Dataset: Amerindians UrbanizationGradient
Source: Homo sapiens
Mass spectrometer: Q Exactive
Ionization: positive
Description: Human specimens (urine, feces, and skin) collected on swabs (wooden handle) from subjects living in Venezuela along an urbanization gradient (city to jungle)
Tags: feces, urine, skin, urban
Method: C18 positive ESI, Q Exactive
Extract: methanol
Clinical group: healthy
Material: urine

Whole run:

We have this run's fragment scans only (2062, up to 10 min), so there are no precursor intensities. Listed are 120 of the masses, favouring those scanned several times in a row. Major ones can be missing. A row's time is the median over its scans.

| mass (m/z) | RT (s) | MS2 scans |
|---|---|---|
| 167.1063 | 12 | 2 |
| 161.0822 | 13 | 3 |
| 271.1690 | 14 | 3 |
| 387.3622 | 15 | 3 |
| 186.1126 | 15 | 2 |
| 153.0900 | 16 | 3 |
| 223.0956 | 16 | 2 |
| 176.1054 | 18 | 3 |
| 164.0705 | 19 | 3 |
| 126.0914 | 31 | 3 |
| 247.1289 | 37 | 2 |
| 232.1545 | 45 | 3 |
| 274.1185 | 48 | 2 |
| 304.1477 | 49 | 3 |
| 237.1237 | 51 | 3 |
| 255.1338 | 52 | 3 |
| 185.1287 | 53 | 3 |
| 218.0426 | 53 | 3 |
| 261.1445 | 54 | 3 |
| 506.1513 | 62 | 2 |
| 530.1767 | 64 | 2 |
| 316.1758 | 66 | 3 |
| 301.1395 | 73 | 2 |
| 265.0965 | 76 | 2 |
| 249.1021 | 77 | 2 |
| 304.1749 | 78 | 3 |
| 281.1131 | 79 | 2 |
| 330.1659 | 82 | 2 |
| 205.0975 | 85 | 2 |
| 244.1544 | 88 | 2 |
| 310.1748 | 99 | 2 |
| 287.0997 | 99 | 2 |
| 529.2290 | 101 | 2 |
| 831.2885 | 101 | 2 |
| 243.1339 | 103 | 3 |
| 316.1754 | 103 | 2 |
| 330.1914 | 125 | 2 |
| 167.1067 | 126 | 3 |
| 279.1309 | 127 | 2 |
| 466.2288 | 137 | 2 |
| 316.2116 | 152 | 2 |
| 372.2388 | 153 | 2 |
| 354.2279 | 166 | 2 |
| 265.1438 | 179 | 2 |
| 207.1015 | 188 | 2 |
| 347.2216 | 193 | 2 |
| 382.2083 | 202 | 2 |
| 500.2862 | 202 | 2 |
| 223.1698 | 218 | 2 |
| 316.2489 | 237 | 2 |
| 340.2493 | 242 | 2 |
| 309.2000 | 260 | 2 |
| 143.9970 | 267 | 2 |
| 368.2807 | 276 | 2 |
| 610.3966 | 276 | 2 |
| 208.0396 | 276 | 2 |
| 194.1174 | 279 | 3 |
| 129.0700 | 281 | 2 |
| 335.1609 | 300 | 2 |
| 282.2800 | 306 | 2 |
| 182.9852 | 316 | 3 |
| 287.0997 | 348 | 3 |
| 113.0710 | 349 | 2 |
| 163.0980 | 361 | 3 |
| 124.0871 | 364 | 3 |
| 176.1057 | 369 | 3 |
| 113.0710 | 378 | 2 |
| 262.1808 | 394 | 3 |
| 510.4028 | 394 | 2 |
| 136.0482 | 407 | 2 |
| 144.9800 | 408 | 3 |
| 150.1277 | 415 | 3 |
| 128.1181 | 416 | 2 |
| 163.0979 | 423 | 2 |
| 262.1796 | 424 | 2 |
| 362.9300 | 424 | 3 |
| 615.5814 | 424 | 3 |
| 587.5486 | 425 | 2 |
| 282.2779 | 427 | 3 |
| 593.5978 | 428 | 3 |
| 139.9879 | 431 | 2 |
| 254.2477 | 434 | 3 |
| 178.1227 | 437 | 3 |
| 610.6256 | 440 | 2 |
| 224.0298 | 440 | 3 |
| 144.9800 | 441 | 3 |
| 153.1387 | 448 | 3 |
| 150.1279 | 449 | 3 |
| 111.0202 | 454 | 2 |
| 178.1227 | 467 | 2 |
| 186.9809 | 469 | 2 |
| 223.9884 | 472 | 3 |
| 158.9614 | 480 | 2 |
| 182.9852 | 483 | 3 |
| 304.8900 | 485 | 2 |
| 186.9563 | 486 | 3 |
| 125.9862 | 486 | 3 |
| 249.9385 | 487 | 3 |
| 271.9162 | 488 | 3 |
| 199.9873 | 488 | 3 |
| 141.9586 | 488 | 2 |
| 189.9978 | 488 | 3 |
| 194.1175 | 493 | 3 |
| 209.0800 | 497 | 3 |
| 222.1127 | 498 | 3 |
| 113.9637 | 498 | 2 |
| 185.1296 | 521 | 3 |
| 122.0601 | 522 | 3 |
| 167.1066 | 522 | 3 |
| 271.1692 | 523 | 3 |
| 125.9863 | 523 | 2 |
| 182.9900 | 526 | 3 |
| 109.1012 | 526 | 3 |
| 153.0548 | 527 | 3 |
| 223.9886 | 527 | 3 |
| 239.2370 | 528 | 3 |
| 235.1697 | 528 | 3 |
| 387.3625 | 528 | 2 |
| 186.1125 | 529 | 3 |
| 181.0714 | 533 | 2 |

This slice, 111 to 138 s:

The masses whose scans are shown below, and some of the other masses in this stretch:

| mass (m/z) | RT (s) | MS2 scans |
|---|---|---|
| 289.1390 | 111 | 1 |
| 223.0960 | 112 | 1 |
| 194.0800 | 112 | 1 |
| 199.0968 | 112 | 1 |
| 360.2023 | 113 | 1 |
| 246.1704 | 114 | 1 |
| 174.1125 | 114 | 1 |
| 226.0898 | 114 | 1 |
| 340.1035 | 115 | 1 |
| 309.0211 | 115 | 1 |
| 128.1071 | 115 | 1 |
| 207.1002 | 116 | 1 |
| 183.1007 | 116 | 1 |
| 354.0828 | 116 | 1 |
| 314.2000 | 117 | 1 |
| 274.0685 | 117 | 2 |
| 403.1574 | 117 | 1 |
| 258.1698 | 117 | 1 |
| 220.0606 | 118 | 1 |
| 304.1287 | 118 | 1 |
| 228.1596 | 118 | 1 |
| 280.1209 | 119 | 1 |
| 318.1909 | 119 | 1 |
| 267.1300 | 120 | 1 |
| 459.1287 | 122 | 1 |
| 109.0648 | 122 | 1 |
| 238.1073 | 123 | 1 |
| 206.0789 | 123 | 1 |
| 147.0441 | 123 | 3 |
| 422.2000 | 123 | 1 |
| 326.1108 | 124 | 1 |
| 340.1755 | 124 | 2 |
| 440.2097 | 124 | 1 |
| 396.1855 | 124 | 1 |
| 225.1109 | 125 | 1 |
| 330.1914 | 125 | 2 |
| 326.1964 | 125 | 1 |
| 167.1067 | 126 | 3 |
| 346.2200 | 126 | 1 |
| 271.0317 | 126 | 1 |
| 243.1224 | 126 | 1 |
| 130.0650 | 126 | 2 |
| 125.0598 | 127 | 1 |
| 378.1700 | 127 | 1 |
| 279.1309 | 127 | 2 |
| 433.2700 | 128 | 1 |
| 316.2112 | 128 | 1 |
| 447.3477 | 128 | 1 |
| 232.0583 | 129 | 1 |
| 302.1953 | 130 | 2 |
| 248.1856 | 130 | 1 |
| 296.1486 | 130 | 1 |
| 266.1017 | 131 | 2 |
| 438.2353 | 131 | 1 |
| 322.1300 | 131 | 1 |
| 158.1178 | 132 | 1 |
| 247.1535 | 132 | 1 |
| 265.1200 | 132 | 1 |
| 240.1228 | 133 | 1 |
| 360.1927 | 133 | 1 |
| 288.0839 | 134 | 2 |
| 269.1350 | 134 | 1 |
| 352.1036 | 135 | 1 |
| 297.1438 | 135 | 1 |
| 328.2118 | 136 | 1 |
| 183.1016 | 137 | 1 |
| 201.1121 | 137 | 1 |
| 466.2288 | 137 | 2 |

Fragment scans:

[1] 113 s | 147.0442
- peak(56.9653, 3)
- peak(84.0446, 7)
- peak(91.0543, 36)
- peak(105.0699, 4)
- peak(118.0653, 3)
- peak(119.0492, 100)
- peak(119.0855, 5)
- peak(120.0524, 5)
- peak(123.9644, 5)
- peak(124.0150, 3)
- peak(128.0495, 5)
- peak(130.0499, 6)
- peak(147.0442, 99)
The ion is C9H7O2+.
Assigned peaks: 91.0543 = C7H7+ loss of C2O2; 119.0492 = C8H7O+ loss of CO; 147.0442 = C9H7O2+ precursor

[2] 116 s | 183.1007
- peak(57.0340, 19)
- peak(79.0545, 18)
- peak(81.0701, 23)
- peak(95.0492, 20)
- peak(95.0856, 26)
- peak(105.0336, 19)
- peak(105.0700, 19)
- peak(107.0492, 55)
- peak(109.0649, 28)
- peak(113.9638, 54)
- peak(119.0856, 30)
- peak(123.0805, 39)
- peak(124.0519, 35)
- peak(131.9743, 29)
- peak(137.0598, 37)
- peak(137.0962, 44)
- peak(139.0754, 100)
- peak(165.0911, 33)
The ion is C10H15O3+.
Assigned peaks: 57.0340 = C3H5O+ loss of C7H10O2; 79.0545 = C6H7+ loss of C4H8O3; 81.0701 = C6H9+ loss of C4H6O3; 95.0492 = C6H7O+ loss of C4H8O2; 95.0856 = C7H11+ loss of C3H4O3; 105.0336 = C7H5O+; 105.0700 = C8H9+ loss of C2H6O3; 107.0492 = C7H7O+ loss of C3H8O2; 109.0649 = C7H9O+ loss of C3H6O2; 119.0856 = C9H11+ loss of CH2O2 + H2O; 123.0805 = C8H11O+ loss of C2H4O2; 124.0519 = C7H8O2+•; 137.0598 = C8H9O2+ loss of C2H6O; 137.0962 = C9H13O+ loss of CH2O2; 139.0754 = C8H11O2+ loss of C2H4O; 165.0911 = C10H13O2+ loss of H2O

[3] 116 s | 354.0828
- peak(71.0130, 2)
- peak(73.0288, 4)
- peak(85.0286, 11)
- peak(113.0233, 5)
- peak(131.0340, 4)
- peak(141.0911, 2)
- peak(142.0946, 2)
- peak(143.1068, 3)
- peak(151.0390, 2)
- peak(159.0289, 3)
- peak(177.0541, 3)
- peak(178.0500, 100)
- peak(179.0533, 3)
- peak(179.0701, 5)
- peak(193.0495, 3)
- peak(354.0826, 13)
Likely formula C15H15NO9 ([M+H]+, ion C15H16NO9+). Class: Organooxygen compounds.
Assigned peaks: 73.0288 = C3H5O2+; 85.0286 = C4H5O2+; 113.0233 = C5H5O3+; 131.0340 = C5H7O4+; 178.0500 = C9H8NO3+ loss of C6H8O6; 179.0701 = C10H11O3+ loss of C5H5NO6; 354.0826 = C15H16NO9+ precursor

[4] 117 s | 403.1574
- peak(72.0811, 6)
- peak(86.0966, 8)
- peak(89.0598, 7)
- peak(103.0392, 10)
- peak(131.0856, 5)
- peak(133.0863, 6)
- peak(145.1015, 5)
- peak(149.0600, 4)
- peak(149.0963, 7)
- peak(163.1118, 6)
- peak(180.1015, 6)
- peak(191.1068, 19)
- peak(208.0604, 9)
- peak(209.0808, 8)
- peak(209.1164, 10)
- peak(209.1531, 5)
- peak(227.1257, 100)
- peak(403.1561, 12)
Ion formula probably C16H28NaO10+.
Assigned peaks: 89.0598 = C4H9O2+; 103.0392 = C4H7O3+; 131.0856 = C10H11+; 133.0863 = C6H13O3+; 145.1015 = C11H13+; 149.0600 = C9H9O2+; 149.0963 = C10H13O+; 163.1118 = C11H15O+; 191.1068 = C12H15O2+; 209.0808 = C11H13O4+; 209.1164 = C12H17O3+; 209.1531 = C13H21O2+ loss of C3H7NaO8; 227.1257 = C10H20NaO4+ loss of C6H8O6; 403.1561 = C16H28NaO10+ precursor

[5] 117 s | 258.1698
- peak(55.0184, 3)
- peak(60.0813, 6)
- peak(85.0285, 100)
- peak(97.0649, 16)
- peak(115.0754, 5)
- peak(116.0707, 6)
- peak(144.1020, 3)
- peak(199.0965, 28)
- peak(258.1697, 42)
Level 3: CAR 6:1 | C13H23NO4 | [M+H]+. The chain is known only by its carbons and double bonds.
Assigned peaks: 60.0813 = C3H10N+ loss of C10H14O4; 85.0285 = C4H5O2+ loss of C9H19NO2; 97.0649 = C6H9O+ loss of C7H15NO3; 115.0754 = C6H11O2+ loss of C7H13NO2; 116.0707 = C5H10NO2+ loss of C8H14O2; 199.0965 = C10H15O4+ loss of C3H9N; 258.1697 = C13H24NO4+ precursor

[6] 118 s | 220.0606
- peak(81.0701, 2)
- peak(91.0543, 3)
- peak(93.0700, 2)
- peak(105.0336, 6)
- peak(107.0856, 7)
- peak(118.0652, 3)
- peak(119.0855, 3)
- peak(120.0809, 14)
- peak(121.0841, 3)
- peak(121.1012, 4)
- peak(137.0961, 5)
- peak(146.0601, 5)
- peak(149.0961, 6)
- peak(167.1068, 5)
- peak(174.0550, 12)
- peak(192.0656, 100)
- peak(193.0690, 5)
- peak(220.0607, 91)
Likely formula C11H9NO4 ([M+H]+, ion C11H10NO4+). Class: Quinolines and derivatives.
Assigned peaks: 105.0336 = C7H5O+ loss of C4H5NO3; 120.0809 = C8H10N+ loss of C3O4; 146.0601 = C9H8NO+ loss of C2H2O3; 174.0550 = C10H8NO2+ loss of CH2O2; 192.0656 = C10H10NO3+ loss of CO; 220.0607 = C11H10NO4+ precursor
Candidates for C11H9NO4 [M+H]+, with the chance of each: 4-hydroxy-8-methoxyquinoline-2-carboxylic acid, COc1cccc2c(O)cc(C(=O)O)nc12 0.21; 3-hydroxy-1-methyl-4-oxoquinoline-2-carboxylic acid, Cn1c(C(=O)O)c(O)c(=O)c2ccccc21 0.03; not listed 0.76

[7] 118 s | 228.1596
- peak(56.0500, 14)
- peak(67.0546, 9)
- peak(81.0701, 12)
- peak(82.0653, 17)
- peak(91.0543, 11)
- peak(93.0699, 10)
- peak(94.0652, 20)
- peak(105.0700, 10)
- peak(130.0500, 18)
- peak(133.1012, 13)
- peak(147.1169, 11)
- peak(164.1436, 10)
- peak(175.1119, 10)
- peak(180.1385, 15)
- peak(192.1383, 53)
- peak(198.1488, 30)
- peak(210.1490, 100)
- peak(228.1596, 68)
The ion is C12H22NO3+.
Assigned peaks: 56.0500 = C3H6N+ loss of C9H16O3; 67.0546 = C5H7+ loss of C7H15NO3; 81.0701 = C6H9+ loss of C6H13NO3; 82.0653 = C5H8N+ loss of C7H14O3; 91.0543 = C7H7+; 93.0699 = C7H9+ loss of C5H13NO3; 94.0652 = C6H8N+ loss of C6H14O3; 105.0700 = C8H9+; 130.0500 = C5H8NO3+ loss of C7H14; 133.1012 = C10H13+; 147.1169 = C11H15+; 164.1436 = C11H18N+ loss of CH2O2 + H2O; 175.1119 = C12H15O+ loss of 2 H2O + NH3; 180.1385 = C11H18NO+ loss of CH4O2; 192.1383 = C12H18NO+ loss of 2 H2O; 198.1488 = C11H20NO2+ loss of CH2O; 210.1490 = C12H20NO2+ loss of H2O; 228.1596 = C12H22NO3+ precursor

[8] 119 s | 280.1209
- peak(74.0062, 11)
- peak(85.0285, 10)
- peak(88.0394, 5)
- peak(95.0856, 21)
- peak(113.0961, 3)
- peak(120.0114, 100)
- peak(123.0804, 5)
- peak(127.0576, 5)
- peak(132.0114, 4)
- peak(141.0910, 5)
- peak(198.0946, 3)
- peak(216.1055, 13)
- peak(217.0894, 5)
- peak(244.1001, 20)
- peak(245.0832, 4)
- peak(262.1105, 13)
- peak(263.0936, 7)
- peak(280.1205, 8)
Likely formula C11H21NO5S ([M+H]+, ion C11H22NO5S+). Class: Carboxylic acids and derivatives.
Assigned peaks: 74.0062 = C2H4NS+; 85.0285 = C4H5O2+ loss of C7H17NO3S; 88.0394 = C3H6NO2+ loss of C8H16O3S; 95.0856 = C7H11+ loss of C4H11NO5S; 120.0114 = C3H6NO2S+ loss of C8H16O3; 123.0804 = C8H11O+; 127.0576 = C7H11S+ loss of C4H11NO5; 132.0114 = C4H6NO2S+ loss of C7H16O3; 141.0910 = C8H13O2+ loss of C3H9NO3S; 216.1055 = C10H18NO2S+ loss of CH2O2 + H2O; 217.0894 = C10H17O3S+ loss of CH5NO2; 244.1001 = C11H18NO3S+ loss of 2 H2O; 245.0832 = C11H17O4S+ loss of H2O + NH3; 262.1105 = C11H20NO4S+ loss of H2O; 263.0936 = C11H19O5S+ loss of NH3; 280.1205 = C11H22NO5S+ precursor
Candidates for C11H21NO5S [M+H]+, with the chance of each: CCCCCC(O)C(SCC(N)C(=O)O)C(=O)O (in silico) 0.15; not listed 0.85

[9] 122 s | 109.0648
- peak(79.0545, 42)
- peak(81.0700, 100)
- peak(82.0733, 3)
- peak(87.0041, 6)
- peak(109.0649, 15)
The ion is C7H9O+. May be an in-source fragment.
Assigned peaks: 79.0545 = C6H7+ loss of CH2O; 81.0700 = C6H9+ loss of CO; 109.0649 = C7H9O+ precursor

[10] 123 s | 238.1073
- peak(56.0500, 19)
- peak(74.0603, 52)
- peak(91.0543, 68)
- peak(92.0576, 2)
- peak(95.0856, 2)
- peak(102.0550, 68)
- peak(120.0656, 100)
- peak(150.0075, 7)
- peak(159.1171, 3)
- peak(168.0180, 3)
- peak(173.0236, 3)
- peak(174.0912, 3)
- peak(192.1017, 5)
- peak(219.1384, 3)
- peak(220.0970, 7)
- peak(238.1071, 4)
[M+H]+ of C12H15NO4; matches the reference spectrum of CC(O)C(NC(=O)Cc1ccccc1)C(=O)O.
Assigned peaks: 56.0500 = C3H6N+ loss of C9H10O4; 74.0603 = C3H8NO+ loss of C9H8O3; 91.0543 = C7H7+ benzyl/tropylium; 102.0550 = C4H8NO2+ loss of C8H8O2; 120.0656 = C4H10NO3+ (piece *NC(C(=O)O)C(C)O); 174.0912 = C11H12NO+ loss of CH2O2 + H2O; 192.1017 = C11H14NO2+ loss of CH2O2; 220.0970 = C12H14NO3+ loss of H2O; 238.1071 = C12H16NO4+ precursor

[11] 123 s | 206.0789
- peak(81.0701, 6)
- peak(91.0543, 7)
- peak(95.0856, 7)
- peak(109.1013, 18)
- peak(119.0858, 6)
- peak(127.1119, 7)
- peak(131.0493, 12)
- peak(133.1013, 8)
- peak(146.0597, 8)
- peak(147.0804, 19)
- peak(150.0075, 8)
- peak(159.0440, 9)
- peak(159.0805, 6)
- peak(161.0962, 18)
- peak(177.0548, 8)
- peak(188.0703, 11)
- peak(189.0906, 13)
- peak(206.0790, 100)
The ion is C9H13NNaO3+. This ion alone may not settle the call.

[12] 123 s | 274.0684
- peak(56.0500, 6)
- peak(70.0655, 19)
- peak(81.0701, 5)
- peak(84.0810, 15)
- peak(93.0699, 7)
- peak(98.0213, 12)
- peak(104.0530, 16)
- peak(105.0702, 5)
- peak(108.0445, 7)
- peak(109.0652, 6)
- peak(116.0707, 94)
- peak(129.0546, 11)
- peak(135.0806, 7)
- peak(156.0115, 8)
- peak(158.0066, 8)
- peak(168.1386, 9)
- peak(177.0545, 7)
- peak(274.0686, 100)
Likely formula C12H13NO5 ([M+Na]+, ion C12H13NNaO5+). This ion alone may not settle the call.
Assigned peaks: 56.0500 = C3H6N+; 70.0655 = C4H8N+; 81.0701 = C6H9+ loss of C6H4NNaO5; 84.0810 = C5H10N+ loss of C7H3NaO5; 93.0699 = C7H9+ loss of C5H4NNaO5; 98.0213 = C2H5NNaO2+ loss of C10H8O3; 105.0702 = C8H9+ loss of C4H4NNaO5; 108.0445 = C6H6NO+ loss of C6H7NaO4; 109.0652 = C7H9O+ loss of C5H4NNaO4; 116.0707 = C5H10NO2+ loss of C7H3NaO3; 129.0546 = C6H9O3+ loss of C6H4NNaO2; 135.0806 = C9H11O+ loss of C3H2NNaO4; 158.0066 = C3H5NNaO5+ loss of C9H8; 177.0545 = C10H9O3+ loss of C2H4NNaO2; 274.0686 = C12H13NNaO5+ precursor

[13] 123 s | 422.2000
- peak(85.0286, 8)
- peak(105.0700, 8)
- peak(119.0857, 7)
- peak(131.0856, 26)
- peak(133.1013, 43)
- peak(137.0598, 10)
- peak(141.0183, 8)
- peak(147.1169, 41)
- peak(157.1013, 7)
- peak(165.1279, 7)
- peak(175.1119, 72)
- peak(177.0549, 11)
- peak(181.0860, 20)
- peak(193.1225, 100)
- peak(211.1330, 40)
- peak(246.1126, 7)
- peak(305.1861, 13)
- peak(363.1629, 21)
Likely formula C18H28O10 ([M+NH4]+, ion C18H32NO10+).
Assigned peaks: 85.0286 = C4H5O2+; 105.0700 = C8H9+; 119.0857 = C9H11+; 131.0856 = C10H11+; 133.1013 = C10H13+; 137.0598 = C8H9O2+; 141.0183 = C6H5O4+; 147.1169 = C11H15+; 157.1013 = C12H13+; 165.1279 = C11H17O+; 175.1119 = C12H15O+; 177.0549 = C10H9O3+; 181.0860 = C10H13O3+; 193.1225 = C12H17O2+; 211.1330 = C12H19O3+

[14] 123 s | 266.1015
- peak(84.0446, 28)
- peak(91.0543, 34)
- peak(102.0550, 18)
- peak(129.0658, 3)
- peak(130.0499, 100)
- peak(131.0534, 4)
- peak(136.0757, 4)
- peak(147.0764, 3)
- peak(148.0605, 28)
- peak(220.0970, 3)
C13H15NO5, seen as [M+H]+. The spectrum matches N-Phenylacetylglutamic acid, c1(CC(=O)NC(CCC(=O)O)C(=O)O)ccccc1 (MSI level 2). (Organic acids and derivatives > Carboxylic acids and derivatives).
Assigned peaks: 84.0446 = C4H6NO+ loss of C9H10O4; 91.0543 = C7H7+ benzyl/tropylium; 102.0550 = C4H8NO2+ loss of C9H8O3; 130.0499 = C5H8NO3+ loss of C8H8O2; 148.0605 = C5H10NO4+ (piece *NC(CCC(=O)O)C(=O)O); 220.0970 = C12H14NO3+ loss of CH2O2

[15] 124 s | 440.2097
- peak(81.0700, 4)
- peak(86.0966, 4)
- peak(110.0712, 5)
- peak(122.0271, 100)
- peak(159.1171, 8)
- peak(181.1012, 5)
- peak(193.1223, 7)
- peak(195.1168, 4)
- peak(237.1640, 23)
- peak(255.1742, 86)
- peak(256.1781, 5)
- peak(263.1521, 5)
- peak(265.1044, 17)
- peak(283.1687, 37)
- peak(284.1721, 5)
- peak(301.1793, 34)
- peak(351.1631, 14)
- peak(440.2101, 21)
Ion formula probably C22H34NO6S+.
Assigned peaks: 81.0700 = C6H9+; 86.0966 = C5H12N+; 122.0271 = C3H8NO2S+; 159.1171 = C12H15+; 181.1012 = C14H13+; 193.1223 = C12H17O2+; 195.1168 = C15H15+; 237.1640 = C18H21+; 255.1742 = C18H23O+ loss of C4H11NO5S; 283.1687 = C19H23O2+; 301.1793 = C19H25O3+ loss of C3H9NO3S; 351.1631 = C19H27O4S+ loss of C3H7NO2; 440.2101 = C22H34NO6S+ precursor

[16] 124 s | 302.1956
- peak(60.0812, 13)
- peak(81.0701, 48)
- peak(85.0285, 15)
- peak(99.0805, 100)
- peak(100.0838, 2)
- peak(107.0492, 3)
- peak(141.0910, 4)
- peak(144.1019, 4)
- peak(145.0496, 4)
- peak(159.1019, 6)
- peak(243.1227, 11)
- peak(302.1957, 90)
Likely formula C15H27NO5 ([M+H]+, ion C15H28NO5+).
Assigned peaks: 60.0812 = C3H10N+; 81.0701 = C6H9+; 85.0285 = C4H5O2+; 99.0805 = C6H11O+; 159.1019 = C8H15O3+ loss of C7H13NO2; 243.1227 = C12H19O5+ loss of C3H9N; 302.1957 = C15H28NO5+ precursor
Candidates for C15H27NO5 [M+H]+, with the chance of each: CC1CCCC(CC(=O)OC(CC(=O)[O-])C[N+](C)(C)C)O1 (in silico) 0.12; CCC1CCC(CC(=O)OC(CC(=O)[O-])C[N+](C)(C)C)O1 (in silico) 0.03; not listed 0.85

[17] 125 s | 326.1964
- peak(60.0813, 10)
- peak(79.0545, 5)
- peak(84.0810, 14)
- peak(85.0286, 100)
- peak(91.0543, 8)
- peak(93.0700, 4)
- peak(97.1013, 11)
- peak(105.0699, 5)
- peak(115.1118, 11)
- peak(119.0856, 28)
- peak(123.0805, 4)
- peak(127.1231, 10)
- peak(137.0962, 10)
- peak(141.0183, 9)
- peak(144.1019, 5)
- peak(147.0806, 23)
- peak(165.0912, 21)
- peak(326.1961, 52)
acylcarnitine; CAR 10:3;O; C17H27NO5; [M+H]+.
Assigned peaks: 60.0813 = C3H10N+; 79.0545 = C6H7+; 84.0810 = C5H10N+; 85.0286 = C4H5O2+; 91.0543 = C7H7+; 93.0700 = C7H9+; 97.1013 = C7H13+; 105.0699 = C8H9+; 115.1118 = C7H15O+; 119.0856 = C9H11+; 123.0805 = C8H11O+; 137.0962 = C9H13O+ loss of C8H15NO4; 141.0183 = C6H5O4+ loss of C11H23NO; 144.1019 = C7H14NO2+ loss of C10H14O3; 147.0806 = C10H11O+ loss of C7H17NO4; 165.0912 = C10H13O2+ loss of C7H15NO3; 326.1961 = C17H28NO5+ precursor

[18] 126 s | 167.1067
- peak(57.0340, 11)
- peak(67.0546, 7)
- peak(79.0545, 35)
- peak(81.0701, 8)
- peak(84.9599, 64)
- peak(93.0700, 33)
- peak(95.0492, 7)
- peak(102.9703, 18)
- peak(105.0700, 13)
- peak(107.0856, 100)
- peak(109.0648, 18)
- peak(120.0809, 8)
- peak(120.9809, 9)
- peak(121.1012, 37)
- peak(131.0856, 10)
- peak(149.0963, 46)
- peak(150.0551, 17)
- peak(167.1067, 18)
The ion is C10H15O2+.
Assigned peaks: 57.0340 = C3H5O+ loss of C7H10O; 67.0546 = C5H7+ loss of C5H8O2; 79.0545 = C6H7+ loss of C4H8O2; 81.0701 = C6H9+ loss of C4H6O2; 93.0700 = C7H9+ loss of C3H6O2; 95.0492 = C6H7O+ loss of C4H8O; 105.0700 = C8H9+ loss of C2H6O2; 107.0856 = C8H11+ loss of C2H4O2; 109.0648 = C7H9O+ loss of C3H6O; 121.1012 = C9H13+ loss of CH2O2; 131.0856 = C10H11+ loss of 2 H2O; 149.0963 = C10H13O+ loss of H2O; 167.1067 = C10H15O2+ precursor

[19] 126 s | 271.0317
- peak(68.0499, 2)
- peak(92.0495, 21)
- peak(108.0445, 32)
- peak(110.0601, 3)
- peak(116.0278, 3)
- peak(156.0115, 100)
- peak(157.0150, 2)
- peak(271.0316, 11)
Putatively sulfamethizole (C9H10N4O2S2, [M+H]+): Cc1nnc(NS(=O)(=O)c2ccc(N)cc2)s1. (Benzenoids > Benzene and substituted derivatives).
Assigned peaks: 68.0499 = C4H6N+; 92.0495 = C6H6N+ (piece *c1ccc(N)cc1); 108.0445 = C6H6NO+ loss of C3H5N3OS2; 110.0601 = C6H8NO+ loss of C3H3N3OS2; 116.0278 = C3H6N3S+ loss of C6H5NO2S; 156.0115 = C6H6NO2S+ (piece *S(=O)(=O)c1ccc(N)cc1); 271.0316 = C9H11N4O2S2+ precursor

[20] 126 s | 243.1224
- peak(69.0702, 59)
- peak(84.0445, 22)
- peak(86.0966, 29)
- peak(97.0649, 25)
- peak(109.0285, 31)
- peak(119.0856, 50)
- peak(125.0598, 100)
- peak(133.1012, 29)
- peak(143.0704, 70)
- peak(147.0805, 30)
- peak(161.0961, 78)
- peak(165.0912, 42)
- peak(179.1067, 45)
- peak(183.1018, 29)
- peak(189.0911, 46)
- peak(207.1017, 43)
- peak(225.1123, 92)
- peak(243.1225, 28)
Ion C12H19O5+; neutral C12H18O5, RDBE 4; structure open.
Assigned peaks: 69.0702 = C5H9+ loss of C7H10O5; 97.0649 = C6H9O+ loss of C6H10O4; 109.0285 = C6H5O2+ loss of C6H14O3; 119.0856 = C9H11+ loss of C3H8O5; 125.0598 = C7H9O2+ loss of C5H10O3; 133.1012 = C10H13+ loss of C2H6O5; 143.0704 = C7H11O3+ loss of C5H8O2; 147.0805 = C10H11O+; 161.0961 = C11H13O+; 165.0912 = C10H13O2+ loss of C2H6O3; 179.1067 = C11H15O2+ loss of CH2O2 + H2O; 183.1018 = C10H15O3+ loss of C2H4O2; 189.0911 = C12H13O2+ loss of 3 H2O; 207.1017 = C12H15O3+ loss of 2 H2O; 225.1123 = C12H17O4+ loss of H2O; 243.1225 = C12H19O5+ precursor

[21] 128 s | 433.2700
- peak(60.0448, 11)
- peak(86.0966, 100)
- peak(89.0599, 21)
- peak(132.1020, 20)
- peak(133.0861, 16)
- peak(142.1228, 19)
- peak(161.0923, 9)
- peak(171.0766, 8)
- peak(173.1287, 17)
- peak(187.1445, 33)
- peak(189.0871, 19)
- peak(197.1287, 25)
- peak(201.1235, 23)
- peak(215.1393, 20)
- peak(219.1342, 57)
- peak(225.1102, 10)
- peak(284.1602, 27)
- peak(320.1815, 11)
Fragments with one fitting formula: 171.0766 C7H11N2O3+, 161.0923 C6H13N2O3+, 89.0599 C4H9O2+, 86.0966 C5H12N+, 60.0448 C2H6NO+. Often a marker: 89.0599 (polyethylene glycol unit), 86.0966 (leucine or isoleucine immonium); isomers are possible. Formula candidates: C24H37N2O5+, score 0.38. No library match.

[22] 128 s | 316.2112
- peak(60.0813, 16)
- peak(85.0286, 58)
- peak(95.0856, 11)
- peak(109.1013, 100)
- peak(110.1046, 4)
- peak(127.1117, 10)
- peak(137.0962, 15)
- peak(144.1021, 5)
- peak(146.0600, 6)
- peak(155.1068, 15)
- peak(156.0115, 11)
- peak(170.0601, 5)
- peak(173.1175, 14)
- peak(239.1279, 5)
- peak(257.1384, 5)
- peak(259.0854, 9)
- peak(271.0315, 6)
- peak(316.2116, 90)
Level 3: CAR 9:1;O | C16H29NO5 | [M+H]+.
Assigned peaks: 60.0813 = C3H10N+; 85.0286 = C4H5O2+; 95.0856 = C7H11+; 109.1013 = C8H13+; 127.1117 = C8H15O+ loss of C8H15NO4; 137.0962 = C9H13O+ loss of C7H17NO4; 144.1021 = C7H14NO2+ loss of C9H16O3; 146.0600 = C9H8NO+; 155.1068 = C9H15O2+ loss of C7H15NO3; 173.1175 = C9H17O3+ loss of C7H13NO2; 239.1279 = C13H19O4+; 257.1384 = C13H21O5+ loss of C3H9N; 316.2116 = C16H30NO5+ precursor

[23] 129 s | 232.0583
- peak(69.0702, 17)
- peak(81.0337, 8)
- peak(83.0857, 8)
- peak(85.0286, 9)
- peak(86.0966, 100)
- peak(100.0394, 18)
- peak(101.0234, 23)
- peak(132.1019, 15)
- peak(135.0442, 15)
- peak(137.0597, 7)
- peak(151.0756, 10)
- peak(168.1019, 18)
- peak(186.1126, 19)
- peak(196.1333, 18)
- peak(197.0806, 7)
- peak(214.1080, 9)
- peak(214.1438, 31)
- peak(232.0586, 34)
Ion formula probably C10H11NNaO4+. This scan alone may not settle the call. Some main peaks are unassigned, so the spectrum may be mixed.

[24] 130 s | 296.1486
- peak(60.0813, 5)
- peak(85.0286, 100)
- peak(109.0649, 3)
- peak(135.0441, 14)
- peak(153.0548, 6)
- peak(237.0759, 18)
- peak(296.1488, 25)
The ion is C15H22NO5+.
Assigned peaks: 60.0813 = C3H10N+; 85.0286 = C4H5O2+; 135.0441 = C8H7O2+ loss of C7H15NO3; 153.0548 = C8H9O3+ loss of C7H13NO2; 237.0759 = C12H13O5+ loss of C3H9N; 296.1488 = C15H22NO5+ precursor

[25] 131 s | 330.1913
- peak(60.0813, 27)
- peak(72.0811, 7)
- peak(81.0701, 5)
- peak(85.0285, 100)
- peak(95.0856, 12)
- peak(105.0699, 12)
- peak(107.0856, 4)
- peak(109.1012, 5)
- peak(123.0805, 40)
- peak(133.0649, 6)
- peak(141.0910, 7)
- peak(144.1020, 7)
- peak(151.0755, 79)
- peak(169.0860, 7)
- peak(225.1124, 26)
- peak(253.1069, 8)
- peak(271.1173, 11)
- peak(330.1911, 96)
[M+H]+ of CAR 9:2;O2, C16H27NO6 (rule-based lipid annotation). Only the carbons, unsaturation and extra oxygens of the chain are known.
Assigned peaks: 60.0813 = C3H10N+; 72.0811 = C4H10N+; 81.0701 = C6H9+; 85.0285 = C4H5O2+; 95.0856 = C7H11+; 105.0699 = C8H9+; 109.1012 = C8H13+; 123.0805 = C8H11O+; 133.0649 = C9H9O+; 141.0910 = C8H13O2+ loss of C8H15NO4; 144.1020 = C7H14NO2+ loss of C9H14O4; 151.0755 = C9H11O2+ loss of C7H17NO4; 169.0860 = C9H13O3+ loss of C7H15NO3; 225.1124 = C12H17O4+ loss of C4H11NO2; 253.1069 = C13H17O5+; 271.1173 = C13H19O6+ loss of C3H9N; 330.1911 = C16H28NO6+ precursor

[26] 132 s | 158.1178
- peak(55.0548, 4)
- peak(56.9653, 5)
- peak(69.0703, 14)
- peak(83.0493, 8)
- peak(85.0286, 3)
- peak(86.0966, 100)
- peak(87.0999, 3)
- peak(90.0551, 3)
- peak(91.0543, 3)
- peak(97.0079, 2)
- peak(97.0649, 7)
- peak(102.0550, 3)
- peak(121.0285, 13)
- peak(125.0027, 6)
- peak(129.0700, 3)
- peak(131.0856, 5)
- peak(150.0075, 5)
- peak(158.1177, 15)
The ion is C8H16NO2+.
Assigned peaks: 55.0548 = C4H7+ loss of C4H9NO2; 69.0703 = C5H9+ loss of C3H7NO2; 83.0493 = C5H7O+ loss of C3H9NO; 86.0966 = C5H12N+ loss of C3H4O2; 97.0649 = C6H9O+ loss of C2H7NO; 158.1177 = C8H16NO2+ precursor
Candidates for C8H15NO2 [M+H]+, with the chance of each: 4-amino-5-methylheptane-2,3-dione, CCC(C)C(N)C(=O)C(C)=O 0.10; not listed 0.90

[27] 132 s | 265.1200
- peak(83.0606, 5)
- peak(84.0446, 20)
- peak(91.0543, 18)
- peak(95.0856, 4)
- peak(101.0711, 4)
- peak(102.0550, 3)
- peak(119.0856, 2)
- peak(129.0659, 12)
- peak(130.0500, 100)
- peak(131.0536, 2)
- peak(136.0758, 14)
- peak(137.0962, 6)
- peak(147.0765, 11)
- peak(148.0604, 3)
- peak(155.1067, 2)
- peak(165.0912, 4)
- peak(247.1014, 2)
Neutral formula C13H16N2O4 ([M+H]+); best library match Phenylacetylglutamine, SMILES NC(=O)CCC(NC(=O)Cc1ccccc1)C(=O)O. Class: Organic acids and derivatives / Carboxylic acids and derivatives.
Assigned peaks: 83.0606 = C4H7N2+ loss of C9H10O4; 84.0446 = C4H6NO+ loss of C9H11NO3; 91.0543 = C7H7+ benzyl/tropylium; 101.0711 = C4H9N2O+ loss of C9H8O3; 102.0550 = C4H8NO2+ loss of C9H9NO2; 129.0659 = C5H9N2O2+ loss of C8H8O2; 130.0500 = C5H8NO3+ (piece *C(CCC(N)=O)C(=O)O); 136.0758 = C8H10NO+ (piece *NC(=O)Cc1ccccc1); 147.0765 = C5H11N2O3+ (piece *NC(CCC(N)=O)C(=O)O)

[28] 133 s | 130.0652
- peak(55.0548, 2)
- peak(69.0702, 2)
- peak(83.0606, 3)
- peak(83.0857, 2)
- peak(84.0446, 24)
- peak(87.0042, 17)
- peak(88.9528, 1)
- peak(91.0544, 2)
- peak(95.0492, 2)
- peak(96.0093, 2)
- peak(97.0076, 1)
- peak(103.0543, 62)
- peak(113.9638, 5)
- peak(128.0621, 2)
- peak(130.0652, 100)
The ion is C9H8N+. This ion alone may not settle the call.
Assigned peaks: 103.0543 = C8H7+ loss of HCN

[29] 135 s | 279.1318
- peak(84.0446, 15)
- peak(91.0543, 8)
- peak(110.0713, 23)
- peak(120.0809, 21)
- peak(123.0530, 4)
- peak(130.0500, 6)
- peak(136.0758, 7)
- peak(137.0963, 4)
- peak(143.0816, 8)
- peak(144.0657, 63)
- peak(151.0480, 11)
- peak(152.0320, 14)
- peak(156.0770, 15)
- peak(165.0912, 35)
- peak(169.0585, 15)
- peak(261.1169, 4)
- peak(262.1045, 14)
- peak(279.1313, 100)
Likely formula C12H20N2O4 ([M+Na]+, ion C12H20N2NaO4+). Class: Carboxylic acids and derivatives.
Assigned peaks: 84.0446 = C4H6NO+ loss of C8H14NNaO3; 91.0543 = C7H7+ loss of C5H13N2NaO4; 120.0809 = C8H10N+ loss of C4H10NNaO4; 123.0530 = C4H8N2NaO+ loss of C8H12O3; 130.0500 = C5H8NO3+ loss of C7H12NNaO; 136.0758 = C8H10NO+ loss of C4H10NNaO3; 137.0963 = C9H13O+ loss of C3H7N2NaO3; 143.0816 = C6H11N2O2+ loss of C6H9NaO2; 144.0657 = C6H10NO3+ loss of C6H10NNaO; 151.0480 = C5H8N2NaO2+ loss of C7H12O2; 152.0320 = C5H7NNaO3+ loss of C7H13NO; 165.0912 = C10H13O2+ loss of C2H7N2NaO2; 169.0585 = C5H10N2NaO3+ loss of C7H10O; 262.1045 = C12H17NNaO4+ loss of NH3; 279.1313 = C12H20N2NaO4+ precursor

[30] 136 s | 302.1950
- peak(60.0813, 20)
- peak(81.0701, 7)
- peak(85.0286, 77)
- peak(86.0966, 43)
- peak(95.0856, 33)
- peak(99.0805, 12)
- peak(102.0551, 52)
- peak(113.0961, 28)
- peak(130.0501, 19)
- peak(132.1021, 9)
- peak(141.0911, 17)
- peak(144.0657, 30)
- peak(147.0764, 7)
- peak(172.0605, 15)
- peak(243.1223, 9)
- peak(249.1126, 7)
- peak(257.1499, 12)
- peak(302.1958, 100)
Lipid: CAR 8:1;O (C15H27NO5, [M+H]+).
Assigned peaks: 60.0813 = C3H10N+; 81.0701 = C6H9+; 85.0286 = C4H5O2+; 86.0966 = C5H12N+; 95.0856 = C7H11+; 99.0805 = C6H11O+; 102.0551 = C4H8NO2+; 113.0961 = C7H13O+ loss of C8H15NO4; 130.0501 = C5H8NO3+ loss of C10H20O2; 132.1021 = C6H14NO2+ loss of C9H14O3; 141.0911 = C8H13O2+ loss of C7H15NO3; 144.0657 = C6H10NO3+ loss of C9H18O2; 172.0605 = C7H10NO4+ loss of C8H18O; 243.1223 = C12H19O5+ loss of C3H9N; 302.1958 = C15H28NO5+ precursor

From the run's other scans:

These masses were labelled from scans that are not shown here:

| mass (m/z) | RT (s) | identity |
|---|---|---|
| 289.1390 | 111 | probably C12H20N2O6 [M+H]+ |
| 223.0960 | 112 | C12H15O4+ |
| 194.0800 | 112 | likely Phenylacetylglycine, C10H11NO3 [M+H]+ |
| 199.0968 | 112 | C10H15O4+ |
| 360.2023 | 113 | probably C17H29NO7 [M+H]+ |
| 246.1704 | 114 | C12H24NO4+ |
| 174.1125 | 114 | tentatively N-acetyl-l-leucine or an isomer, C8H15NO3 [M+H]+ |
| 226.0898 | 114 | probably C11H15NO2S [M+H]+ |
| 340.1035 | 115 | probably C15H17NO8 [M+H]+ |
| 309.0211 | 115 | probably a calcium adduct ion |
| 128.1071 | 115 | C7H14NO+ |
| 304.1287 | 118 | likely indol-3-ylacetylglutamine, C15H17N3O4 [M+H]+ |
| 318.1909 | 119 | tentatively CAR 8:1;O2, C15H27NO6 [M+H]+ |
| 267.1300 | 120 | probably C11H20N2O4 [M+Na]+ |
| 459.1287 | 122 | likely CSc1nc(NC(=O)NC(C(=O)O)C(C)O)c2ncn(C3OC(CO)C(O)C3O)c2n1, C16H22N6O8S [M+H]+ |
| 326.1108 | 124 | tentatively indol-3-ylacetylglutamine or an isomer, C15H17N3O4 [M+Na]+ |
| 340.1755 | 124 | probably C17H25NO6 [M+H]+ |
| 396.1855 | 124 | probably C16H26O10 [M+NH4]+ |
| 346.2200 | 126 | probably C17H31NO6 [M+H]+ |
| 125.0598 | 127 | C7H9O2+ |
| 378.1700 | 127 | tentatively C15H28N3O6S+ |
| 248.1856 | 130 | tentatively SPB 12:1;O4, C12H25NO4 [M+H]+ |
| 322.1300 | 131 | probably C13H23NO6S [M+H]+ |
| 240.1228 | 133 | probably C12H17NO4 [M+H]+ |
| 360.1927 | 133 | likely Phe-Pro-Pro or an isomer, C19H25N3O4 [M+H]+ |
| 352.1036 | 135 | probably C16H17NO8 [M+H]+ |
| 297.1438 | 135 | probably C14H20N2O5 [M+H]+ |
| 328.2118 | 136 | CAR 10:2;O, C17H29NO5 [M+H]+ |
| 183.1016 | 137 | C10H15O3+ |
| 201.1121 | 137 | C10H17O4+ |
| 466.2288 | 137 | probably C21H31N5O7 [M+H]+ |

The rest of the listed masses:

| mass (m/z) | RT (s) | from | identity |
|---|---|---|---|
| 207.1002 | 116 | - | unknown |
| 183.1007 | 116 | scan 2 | C10H15O3+ |
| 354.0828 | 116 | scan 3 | probably C15H15NO9 [M+H]+ |
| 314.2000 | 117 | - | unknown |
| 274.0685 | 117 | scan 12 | probably C12H13NO5 [M+Na]+ |
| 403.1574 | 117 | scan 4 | tentatively C16H28NaO10+ |
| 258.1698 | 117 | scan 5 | CAR 6:1, C13H23NO4 [M+H]+ |
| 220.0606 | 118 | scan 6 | probably C11H9NO4 [M+H]+ |
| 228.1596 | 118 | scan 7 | C12H22NO3+ |
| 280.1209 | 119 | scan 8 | probably C11H21NO5S [M+H]+ |
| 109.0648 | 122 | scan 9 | C7H9O+ |
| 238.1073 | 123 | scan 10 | putatively CC(O)C(NC(=O)Cc1ccccc1)C(=O)O, C12H15NO4 [M+H]+ |
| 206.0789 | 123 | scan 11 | probably C9H13NNaO3+ |
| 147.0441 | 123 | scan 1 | C9H7O2+ |
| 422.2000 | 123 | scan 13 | probably C18H28O10 [M+NH4]+ |
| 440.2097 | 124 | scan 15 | tentatively C22H34NO6S+ |
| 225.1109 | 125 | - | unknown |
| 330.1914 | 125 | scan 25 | CAR 9:2;O2, C16H27NO6 [M+H]+ |
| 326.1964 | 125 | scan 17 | CAR 10:3;O, C17H27NO5 [M+H]+ |
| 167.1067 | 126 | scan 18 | C10H15O2+ |
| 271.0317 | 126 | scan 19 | putatively sulfamethizole, C9H10N4O2S2 [M+H]+, often an added standard |
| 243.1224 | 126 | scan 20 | C12H19O5+ |
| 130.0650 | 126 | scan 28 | probably C9H8N+ |
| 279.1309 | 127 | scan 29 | probably C12H20N2O4 [M+Na]+ |
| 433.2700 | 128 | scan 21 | unknown |
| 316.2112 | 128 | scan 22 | CAR 9:1;O, C16H29NO5 [M+H]+ |
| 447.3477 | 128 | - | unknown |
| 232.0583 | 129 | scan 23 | tentatively C10H11NNaO4+ (the spectrum may be mixed) |
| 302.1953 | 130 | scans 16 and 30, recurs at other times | CAR 8:1;O, C15H27NO5 [M+H]+ (perhaps background, or a peak's tail) |
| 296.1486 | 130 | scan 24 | C15H22NO5+ |
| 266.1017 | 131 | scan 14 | putatively N-Phenylacetylglutamic acid, C13H15NO5 [M+H]+ |
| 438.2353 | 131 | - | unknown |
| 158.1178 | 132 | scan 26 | C8H16NO2+ |
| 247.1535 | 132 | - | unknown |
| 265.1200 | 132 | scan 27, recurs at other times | putatively Phenylacetylglutamine, C13H16N2O4 [M+H]+ (perhaps background, or a peak's tail) |
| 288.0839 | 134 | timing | probably [M+Na]+ of the molecule that gives 266.1017 (putatively N-Phenylacetylglutamic acid) |
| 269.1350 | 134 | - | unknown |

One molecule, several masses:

- At 131 s, 2 masses probably come from one molecule, putatively N-Phenylacetylglutamic acid (C13H15NO5): 266.1017 [M+H]+ and 288.0839 [M+Na]+.